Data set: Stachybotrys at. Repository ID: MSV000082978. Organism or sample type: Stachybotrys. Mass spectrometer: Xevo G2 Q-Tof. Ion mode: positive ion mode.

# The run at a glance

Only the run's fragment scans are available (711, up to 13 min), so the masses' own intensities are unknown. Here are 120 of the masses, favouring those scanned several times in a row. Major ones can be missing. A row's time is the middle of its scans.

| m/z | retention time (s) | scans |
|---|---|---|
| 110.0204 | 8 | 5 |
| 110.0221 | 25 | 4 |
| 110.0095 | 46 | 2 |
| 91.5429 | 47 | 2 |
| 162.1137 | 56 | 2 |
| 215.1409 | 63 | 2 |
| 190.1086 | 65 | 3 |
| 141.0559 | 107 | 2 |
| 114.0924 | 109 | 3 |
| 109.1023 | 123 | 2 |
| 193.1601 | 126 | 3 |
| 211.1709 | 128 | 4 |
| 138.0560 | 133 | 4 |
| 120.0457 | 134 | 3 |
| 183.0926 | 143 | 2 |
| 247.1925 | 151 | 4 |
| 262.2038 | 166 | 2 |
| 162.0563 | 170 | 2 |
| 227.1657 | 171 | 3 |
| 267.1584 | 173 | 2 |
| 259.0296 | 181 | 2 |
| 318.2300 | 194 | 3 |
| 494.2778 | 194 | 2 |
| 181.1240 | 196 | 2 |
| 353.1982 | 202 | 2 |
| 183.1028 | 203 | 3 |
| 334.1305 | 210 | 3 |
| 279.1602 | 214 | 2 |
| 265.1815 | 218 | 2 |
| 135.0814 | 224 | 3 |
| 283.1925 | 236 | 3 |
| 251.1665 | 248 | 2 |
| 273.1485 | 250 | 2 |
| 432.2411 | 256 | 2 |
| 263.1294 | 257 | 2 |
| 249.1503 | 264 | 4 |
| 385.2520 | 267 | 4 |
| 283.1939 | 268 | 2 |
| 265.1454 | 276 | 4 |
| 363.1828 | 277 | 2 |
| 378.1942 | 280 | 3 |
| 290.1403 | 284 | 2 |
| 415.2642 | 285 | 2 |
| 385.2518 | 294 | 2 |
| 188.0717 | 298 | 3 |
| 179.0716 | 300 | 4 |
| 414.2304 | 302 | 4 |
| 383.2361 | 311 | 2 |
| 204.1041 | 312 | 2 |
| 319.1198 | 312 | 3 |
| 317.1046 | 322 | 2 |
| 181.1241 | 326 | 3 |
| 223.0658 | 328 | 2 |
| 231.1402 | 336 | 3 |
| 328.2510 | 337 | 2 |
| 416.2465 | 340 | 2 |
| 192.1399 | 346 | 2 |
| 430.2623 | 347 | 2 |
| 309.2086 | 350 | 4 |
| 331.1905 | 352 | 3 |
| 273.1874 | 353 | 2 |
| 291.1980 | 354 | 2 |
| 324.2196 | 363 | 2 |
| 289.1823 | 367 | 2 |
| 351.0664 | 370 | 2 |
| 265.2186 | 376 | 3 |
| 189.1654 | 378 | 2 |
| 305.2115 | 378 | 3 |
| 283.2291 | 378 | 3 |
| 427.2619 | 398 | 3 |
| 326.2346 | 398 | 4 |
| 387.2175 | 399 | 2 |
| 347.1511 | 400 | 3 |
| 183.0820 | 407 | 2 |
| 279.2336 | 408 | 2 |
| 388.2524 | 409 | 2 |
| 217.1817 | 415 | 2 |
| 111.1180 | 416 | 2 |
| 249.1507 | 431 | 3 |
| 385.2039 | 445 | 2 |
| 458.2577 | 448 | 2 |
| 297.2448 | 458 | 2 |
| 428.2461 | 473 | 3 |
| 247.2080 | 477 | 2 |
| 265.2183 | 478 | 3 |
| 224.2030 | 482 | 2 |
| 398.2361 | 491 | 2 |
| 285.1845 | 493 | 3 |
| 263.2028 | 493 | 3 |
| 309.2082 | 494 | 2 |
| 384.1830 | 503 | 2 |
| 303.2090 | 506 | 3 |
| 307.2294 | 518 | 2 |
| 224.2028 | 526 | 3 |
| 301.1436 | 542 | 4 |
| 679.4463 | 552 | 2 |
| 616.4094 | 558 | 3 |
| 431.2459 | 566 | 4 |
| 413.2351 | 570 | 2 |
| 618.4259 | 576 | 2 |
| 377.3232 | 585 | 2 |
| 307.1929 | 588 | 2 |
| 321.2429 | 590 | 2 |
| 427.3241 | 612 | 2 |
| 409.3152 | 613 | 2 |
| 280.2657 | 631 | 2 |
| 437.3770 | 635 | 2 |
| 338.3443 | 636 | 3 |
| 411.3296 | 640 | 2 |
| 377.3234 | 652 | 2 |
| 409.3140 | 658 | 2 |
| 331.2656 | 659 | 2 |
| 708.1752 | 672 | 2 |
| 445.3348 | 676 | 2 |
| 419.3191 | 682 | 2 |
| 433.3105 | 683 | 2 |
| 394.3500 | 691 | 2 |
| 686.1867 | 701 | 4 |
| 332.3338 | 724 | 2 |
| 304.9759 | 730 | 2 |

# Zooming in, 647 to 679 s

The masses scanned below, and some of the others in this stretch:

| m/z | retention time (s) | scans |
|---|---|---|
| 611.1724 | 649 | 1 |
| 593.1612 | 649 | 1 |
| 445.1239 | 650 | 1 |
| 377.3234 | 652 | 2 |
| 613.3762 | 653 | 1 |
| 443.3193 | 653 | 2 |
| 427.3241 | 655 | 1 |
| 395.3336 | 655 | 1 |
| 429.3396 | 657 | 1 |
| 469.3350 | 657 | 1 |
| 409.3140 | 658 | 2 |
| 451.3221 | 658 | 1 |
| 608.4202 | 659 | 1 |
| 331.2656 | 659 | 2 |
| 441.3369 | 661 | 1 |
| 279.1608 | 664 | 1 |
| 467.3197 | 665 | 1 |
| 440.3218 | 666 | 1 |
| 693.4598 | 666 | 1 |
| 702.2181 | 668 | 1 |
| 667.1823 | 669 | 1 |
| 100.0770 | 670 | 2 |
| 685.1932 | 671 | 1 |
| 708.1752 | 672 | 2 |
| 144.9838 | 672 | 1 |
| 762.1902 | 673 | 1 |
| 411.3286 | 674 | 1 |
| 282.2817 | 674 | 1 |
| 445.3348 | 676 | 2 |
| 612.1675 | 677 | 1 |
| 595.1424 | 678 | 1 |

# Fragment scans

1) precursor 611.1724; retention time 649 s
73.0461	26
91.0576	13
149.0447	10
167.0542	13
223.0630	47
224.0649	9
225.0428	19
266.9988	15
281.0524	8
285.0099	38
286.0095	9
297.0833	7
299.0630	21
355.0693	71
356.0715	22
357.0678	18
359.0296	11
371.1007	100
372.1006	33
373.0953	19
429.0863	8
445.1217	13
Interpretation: Reads as siloxane background ion. (p = 0.95)

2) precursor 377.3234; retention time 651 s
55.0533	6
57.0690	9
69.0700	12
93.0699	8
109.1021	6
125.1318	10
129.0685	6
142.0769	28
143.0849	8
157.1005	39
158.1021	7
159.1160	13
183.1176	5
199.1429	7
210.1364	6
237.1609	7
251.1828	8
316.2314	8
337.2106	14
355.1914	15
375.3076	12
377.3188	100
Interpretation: Tentative composition C28H41+. A better scan would help confirm this. (p = 0.79).
Candidates, with the chance of each: 5,6-Epoxyergosterol, CC(C)C(C)C=CC(C)C1CCC2C3=CC4OC45CC(O)CCC5(C)C3CCC21C as [M+H-2H2O]+ 0.07; Cc1c2c(cc3c1CCC1(C)C3CCC1C(C)C=CC(C)C(C)C)CCC=C2 as [M+H]+ 0.05; CC(C)C(C)C=CC(C)C1CCC2C3=C(C(O)CC21C)C1(C)CCC(O)CC1=CC3 as [M+H-2H2O]+ 0.03; something else 0.85

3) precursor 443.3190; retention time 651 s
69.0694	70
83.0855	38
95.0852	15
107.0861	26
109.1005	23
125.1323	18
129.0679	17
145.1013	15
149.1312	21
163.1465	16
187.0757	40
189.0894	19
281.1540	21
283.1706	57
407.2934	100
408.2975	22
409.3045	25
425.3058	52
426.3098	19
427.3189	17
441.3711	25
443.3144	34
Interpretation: Composition C28H43O4+; not identified further. (p = 1.00)

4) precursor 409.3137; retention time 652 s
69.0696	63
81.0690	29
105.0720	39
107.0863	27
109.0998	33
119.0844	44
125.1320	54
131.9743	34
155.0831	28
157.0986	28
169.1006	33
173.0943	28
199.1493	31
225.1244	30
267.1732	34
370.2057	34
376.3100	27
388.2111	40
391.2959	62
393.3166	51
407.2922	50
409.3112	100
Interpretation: Tentative composition C28H41O2+.

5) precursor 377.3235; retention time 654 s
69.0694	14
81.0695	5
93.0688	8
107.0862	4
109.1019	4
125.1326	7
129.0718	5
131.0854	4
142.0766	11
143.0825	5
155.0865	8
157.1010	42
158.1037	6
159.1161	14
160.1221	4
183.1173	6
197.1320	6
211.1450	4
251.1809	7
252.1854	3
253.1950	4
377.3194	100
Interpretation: Composition C28H41+; not identified further. (p = 0.99).
Candidates for C28H44O2 [M+H-2H2O]+, with the chance of each: CC1=C(C=CC2=CCCC3(C)C2CCC3C(C)C=CC(C)C(C)C)CC(O)CC1O 0.06; CC(C)C(C)C=CC(C)C1CCC2C3=C(CCC21C)C1(C)CCC(O)CC1(O)C=C3 (in silico) 0.05; something else 0.89

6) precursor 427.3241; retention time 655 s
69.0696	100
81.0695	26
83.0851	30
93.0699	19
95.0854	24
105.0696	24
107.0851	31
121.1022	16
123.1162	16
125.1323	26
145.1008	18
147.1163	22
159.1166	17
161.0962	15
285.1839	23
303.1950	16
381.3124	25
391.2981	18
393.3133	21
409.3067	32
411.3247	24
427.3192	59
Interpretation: Losses from the precursor: H2O to 409.3067, 2 H2O to 391.2981, CH2O2 to 381.3124. Ion C28H43O3+, likely [M+H]+ of C28H42O3; structure open. (p = 0.72). Class: Steroids and steroid derivatives.
Candidates for C28H42O3 [M+H]+, with the chance of each: 5,8-Epidioxyergosta-6,9(11),22-trien-3-ol, CC(C)C(C)C=CC(C)C1CCC2C34C=CC5(CC(O)CCC5(C)C3=CCC12C)OO4 0.19; CC(C)C(C)C=CC(C)C1CCC2C3=CC(=O)C45CCCCC4(C)C3(CCC21C)OO5 (in silico) 0.03; something else 0.78

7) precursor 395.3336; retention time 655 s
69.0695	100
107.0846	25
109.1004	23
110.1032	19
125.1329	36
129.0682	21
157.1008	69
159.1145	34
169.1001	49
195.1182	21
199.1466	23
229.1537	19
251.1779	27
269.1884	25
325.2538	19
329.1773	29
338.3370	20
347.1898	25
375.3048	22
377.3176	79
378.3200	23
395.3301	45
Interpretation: Composition C28H43O+; not identified further. (p = 0.91). Class: Steroids and steroid derivatives.
Candidates, with the chance of each: dehydroergosterol, CC(C)C(C)C=CC(C)C1CCC2C3=CC=C4CC(O)CCC4(C)C3=CCC21C as [M+H]+ 0.09; Cerevisterol, CC(C)C(C)C=CC(C)C1CCC2C3=CC(O)C4(O)CC(O)CCC4(C)C3CCC21C as [M+H-2H2O]+ 0.07; ergosta-5,7,22,24(28)-tetraen-3beta-ol, C=C(C=CC(C)C1CCC2C3=CC=C4CC(O)CCC4(C)C3CCC21C)C(C)C as [M+H]+ 0.05; CC(C)C(C)C=CC(C)C1CCC2C3=CC=C4CC(O)C=CC4(C)C3CCC21C as [M+H]+ 0.04; 24-methylcholesta-5,7,14,22-tetraen-3beta-ol, CC(C)C(C)C=CC(C)C1CC=C2C3=CC=C4CC(O)CCC4(C)C3CCC21C as [M+H]+ 0.04; something else 0.71

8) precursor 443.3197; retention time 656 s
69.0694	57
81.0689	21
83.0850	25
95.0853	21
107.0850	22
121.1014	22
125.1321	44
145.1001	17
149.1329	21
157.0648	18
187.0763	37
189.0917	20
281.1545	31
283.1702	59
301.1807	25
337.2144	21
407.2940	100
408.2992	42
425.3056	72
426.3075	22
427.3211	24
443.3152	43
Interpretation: Composition C28H43O4+; not identified further. (p = 0.99) Class: Steroids and steroid derivatives.

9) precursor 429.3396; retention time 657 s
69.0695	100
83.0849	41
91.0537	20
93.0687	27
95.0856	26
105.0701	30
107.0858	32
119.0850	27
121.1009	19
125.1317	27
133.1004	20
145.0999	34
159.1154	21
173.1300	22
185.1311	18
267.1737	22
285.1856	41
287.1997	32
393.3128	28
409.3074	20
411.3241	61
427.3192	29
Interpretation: Ion C28H45O3+, likely [M+H]+ of C28H44O3; structure open. (p = 0.85).
Candidates for C28H44O3 [M+H]+, with the chance of each: Ergosterol peroxide, CC(C)C(C)C=CC(C)C1CCC2C1(C)CCC1C23C=CC2(CC(O)CCC12C)OO3 0.44; CC(C)C(C)C=CC(C)C1CCC2C3=CC(O)C45CC(O)CCC4(C)C3(CCC21C)O5 0.17; C=C1CCC(O)CC1=CC=C1CCCC2(C)C1CC(O)(O)C2C(C)C=CC(C)C(C)C 0.09; 3beta,5alpha-dihydroxyergosta-7,22-dien-6-one, CC(C)C(C)C=CC(C)C1CCC2C3=CC(=O)C4(O)CC(O)CCC4(C)C3CCC21C 0.07; CC(C)C(C)C=CC(C)C1CCC2C3=CC(=O)C4CCCC(O)(O)C4(C)C3CCC21C 0.04; something else 0.19

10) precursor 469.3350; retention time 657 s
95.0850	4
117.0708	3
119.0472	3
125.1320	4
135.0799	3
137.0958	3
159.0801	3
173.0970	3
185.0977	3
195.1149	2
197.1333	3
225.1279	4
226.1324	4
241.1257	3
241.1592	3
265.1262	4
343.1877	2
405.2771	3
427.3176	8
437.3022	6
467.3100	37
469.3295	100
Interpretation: Losses from the precursor: CH4O to 437.3022, C2H2O to 427.3176. Tentative composition C30H45O4+.

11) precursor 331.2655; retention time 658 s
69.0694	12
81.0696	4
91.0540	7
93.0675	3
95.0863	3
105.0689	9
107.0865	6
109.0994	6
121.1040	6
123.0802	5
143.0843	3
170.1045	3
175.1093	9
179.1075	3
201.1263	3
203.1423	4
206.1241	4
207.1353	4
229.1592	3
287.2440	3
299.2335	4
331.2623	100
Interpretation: Tentative composition C22H35O2+.

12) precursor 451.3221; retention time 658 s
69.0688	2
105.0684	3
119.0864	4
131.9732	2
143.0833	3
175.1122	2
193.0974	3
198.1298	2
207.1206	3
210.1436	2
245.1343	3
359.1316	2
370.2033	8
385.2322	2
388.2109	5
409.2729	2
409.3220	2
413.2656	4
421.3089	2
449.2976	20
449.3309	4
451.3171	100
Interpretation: Comes out with scan 9, and together they fit one molecule, C28H44O3, as [M+H]+ there and [M+Na]+ here. The ion is then C28H44NaO3+.

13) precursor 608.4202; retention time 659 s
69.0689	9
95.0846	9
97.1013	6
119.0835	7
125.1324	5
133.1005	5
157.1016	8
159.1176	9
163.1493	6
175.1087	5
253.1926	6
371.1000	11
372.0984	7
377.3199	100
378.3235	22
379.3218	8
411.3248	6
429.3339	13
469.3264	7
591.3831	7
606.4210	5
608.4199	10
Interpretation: Tentative composition C34H58NO8+. Much of the strong signal is not assigned to this ion.

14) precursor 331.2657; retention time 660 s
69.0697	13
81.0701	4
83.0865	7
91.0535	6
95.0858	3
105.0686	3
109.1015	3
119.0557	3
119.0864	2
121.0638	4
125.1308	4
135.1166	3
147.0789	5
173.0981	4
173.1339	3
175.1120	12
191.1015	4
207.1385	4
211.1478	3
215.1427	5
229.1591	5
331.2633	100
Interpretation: Tentative composition C22H35O2+. (p = 0.87)

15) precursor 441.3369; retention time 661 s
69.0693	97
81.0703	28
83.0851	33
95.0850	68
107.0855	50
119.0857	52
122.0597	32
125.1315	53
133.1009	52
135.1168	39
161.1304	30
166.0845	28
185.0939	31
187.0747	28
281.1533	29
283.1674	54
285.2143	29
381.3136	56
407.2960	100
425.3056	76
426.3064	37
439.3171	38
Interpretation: By mass alone: 133.1009 C10H13+, 125.1315 C9H17+, 119.0857 C9H11+, 95.0850 C7H11+, 69.0693 C5H9+. No confident formula. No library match.

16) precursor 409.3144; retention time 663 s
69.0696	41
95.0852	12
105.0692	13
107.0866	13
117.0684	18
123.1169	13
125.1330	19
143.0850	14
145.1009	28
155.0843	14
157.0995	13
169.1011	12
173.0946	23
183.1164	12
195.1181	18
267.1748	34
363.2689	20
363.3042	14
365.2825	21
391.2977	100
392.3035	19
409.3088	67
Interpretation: Appears at about the same time as scan 6, and together they fit one molecule, C28H42O3, as [M+H]+ there and [M+H-H2O]+ here. The ion is then C28H41O2+.
Candidates, with the chance of each: Ganodermaside B, CC(C)C(C)C=CC(C)C1CC(O)C2=C3C=CC4=CC(=O)CCC4(C)C3CCC21C as [M+H]+ 0.07; 3beta,5alpha,9alpha-trihydroxyergosta-7,22-dien-6-one, CC(C)C(C)C=CC(C)C1CCC2C3=CC(=O)C4(O)CC(O)CCC4(C)C3(O)CCC21C as [M+H-2H2O]+ 0.04; something else 0.89

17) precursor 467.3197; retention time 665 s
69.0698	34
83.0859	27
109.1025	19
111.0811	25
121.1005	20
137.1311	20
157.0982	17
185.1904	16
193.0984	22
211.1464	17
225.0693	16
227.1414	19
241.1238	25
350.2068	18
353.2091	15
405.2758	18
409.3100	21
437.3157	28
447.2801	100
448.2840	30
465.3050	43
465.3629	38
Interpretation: By mass alone: 121.1005 C9H13+, 111.0811 C7H11O+, 83.0859 C6H11+, 69.0698 C5H9+. No confident formula. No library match.

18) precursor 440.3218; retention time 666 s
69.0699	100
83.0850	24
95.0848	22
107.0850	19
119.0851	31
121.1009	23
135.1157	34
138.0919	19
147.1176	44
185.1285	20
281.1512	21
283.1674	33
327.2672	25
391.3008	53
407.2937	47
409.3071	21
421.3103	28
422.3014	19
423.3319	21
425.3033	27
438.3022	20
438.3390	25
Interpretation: By mass alone: 147.1176 C11H15+, 121.1009 C9H13+, 119.0851 C9H11+, 83.0850 C6H11+, 69.0699 C5H9+. Tentative formulas, best first: C28H42NO3+ 0.50. If right, neutral C28H41NO3, [M+H]+. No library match.

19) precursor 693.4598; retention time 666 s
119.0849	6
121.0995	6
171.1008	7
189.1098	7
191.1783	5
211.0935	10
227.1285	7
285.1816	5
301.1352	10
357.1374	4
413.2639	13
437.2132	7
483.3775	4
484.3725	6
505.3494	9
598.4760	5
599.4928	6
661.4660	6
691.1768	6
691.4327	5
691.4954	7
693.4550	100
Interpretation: Tentative composition C37H66NaO10+.

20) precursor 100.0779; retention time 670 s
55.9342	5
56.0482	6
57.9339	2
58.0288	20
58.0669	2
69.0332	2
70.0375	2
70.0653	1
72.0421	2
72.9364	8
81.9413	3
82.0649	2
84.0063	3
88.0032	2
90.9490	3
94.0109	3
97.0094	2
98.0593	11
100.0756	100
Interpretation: Losses from the precursor: C2H2O to 58.0669, C3H6 to 58.0288. No confident formula. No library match.

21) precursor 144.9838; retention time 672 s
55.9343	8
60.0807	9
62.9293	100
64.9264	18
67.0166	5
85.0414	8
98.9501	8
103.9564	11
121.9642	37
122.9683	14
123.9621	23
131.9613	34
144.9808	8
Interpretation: Reads as inorganic or metal-containing ion. (p = 0.80)

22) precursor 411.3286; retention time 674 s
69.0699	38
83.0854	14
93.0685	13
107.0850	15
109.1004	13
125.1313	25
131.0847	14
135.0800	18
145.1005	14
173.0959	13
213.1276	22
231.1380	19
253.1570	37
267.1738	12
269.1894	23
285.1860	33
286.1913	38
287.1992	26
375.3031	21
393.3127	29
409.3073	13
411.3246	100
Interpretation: Losses from the precursor: H2O to 393.3127, 2 H2O to 375.3031. Tentative composition C28H43O2+. (p = 0.84) Class: Steroids and steroid derivatives.

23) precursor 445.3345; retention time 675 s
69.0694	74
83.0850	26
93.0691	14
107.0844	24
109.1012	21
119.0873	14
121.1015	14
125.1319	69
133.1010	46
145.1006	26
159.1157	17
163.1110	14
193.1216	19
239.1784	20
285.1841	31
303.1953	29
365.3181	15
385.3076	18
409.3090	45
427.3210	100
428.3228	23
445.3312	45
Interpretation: Composition C28H45O4+; not identified further. (p = 0.99)

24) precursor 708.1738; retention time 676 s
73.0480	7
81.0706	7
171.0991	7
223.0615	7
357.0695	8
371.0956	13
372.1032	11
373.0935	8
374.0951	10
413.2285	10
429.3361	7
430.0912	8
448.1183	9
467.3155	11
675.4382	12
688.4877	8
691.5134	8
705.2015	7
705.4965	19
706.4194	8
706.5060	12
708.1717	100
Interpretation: By mass alone: 81.0706 C6H9+. No confident formula. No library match.

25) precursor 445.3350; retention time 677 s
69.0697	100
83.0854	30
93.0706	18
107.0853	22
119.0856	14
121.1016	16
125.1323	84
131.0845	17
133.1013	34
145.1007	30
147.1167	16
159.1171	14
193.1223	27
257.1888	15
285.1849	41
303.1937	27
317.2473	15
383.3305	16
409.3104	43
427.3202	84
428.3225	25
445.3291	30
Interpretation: Losses from the precursor: H2O to 427.3202, 2 H2O to 409.3104. Ion C28H45O4+, likely [M+H]+ of C28H44O4; structure open. (p = 0.88).
Candidates for C28H44O4 [M+H]+, with the chance of each: 3beta,5alpha,9alpha-trihydroxyergosta-7,22-dien-6-one, CC(C)C(C)C=CC(C)C1CCC2C3=CC(=O)C4(O)CC(O)CCC4(C)C3(O)CCC21C 0.33; CC(C)C(C)C=CC(C)C1CCC2C3(CCC12C)CC(=O)C1(O)CC(O)CCC1(C)C3=O 0.08; CC(C)C(C)C=CC(C)C1CCC2C1(C)CCC1C23OOC2(C=C3O)CC(O)CCC12C 0.07; 5,9-Epidioxy-3-hydroxyergost-7-en-6-one, CC(C)C(C)CCC(C)C1CCC2C3=CC(=O)C45CC(O)CCC4(C)C3(CCC21C)OO5 0.03; something else 0.49

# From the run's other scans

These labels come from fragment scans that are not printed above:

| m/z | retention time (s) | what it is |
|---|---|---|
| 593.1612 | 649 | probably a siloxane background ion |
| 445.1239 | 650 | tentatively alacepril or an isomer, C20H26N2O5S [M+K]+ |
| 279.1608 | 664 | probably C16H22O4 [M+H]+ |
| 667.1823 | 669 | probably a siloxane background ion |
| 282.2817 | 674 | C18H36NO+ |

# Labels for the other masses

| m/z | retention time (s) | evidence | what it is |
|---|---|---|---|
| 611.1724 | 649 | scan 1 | probably a siloxane background ion |
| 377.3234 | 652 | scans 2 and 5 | tentatively C28H41+ |
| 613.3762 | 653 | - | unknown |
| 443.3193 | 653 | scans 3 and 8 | C28H43O4+ |
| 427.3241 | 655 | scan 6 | probably C28H42O3 [M+H]+ |
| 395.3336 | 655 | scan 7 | C28H43O+ |
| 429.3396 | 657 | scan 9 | probably C28H44O3 [M+H]+ |
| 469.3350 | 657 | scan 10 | tentatively C30H45O4+ |
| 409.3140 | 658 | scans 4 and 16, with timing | probably [M+H-H2O]+ of the molecule that gives 427.3241 (C28H42O3) |
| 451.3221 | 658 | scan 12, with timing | probably [M+Na]+ of the molecule that gives 429.3396 (C28H44O3) |
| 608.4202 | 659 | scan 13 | tentatively C34H58NO8+ (the spectrum may be mixed) |
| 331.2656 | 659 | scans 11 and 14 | tentatively C22H35O2+ |
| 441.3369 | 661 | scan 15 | unknown |
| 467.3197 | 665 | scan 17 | unknown |
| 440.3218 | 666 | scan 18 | unknown |
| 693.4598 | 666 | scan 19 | tentatively C37H66NaO10+ |
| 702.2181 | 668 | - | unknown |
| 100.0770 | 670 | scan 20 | unknown |
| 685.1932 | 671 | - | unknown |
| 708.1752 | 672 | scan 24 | unknown |
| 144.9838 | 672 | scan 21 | probably an inorganic or metal-containing ion |
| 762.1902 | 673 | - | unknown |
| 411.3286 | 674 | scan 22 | tentatively C28H43O2+ |
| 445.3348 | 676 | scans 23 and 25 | probably C28H44O4 [M+H]+ |
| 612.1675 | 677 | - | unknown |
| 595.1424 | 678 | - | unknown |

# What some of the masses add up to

- At 655 s, 2 masses probably come from one molecule, C28H42O3: 427.3241 [M+H]+ and 409.3140 [M+H-H2O]+.
- At 657 s, 2 masses probably come from one molecule, C28H44O3: 429.3396 [M+H]+ and 451.3221 [M+Na]+.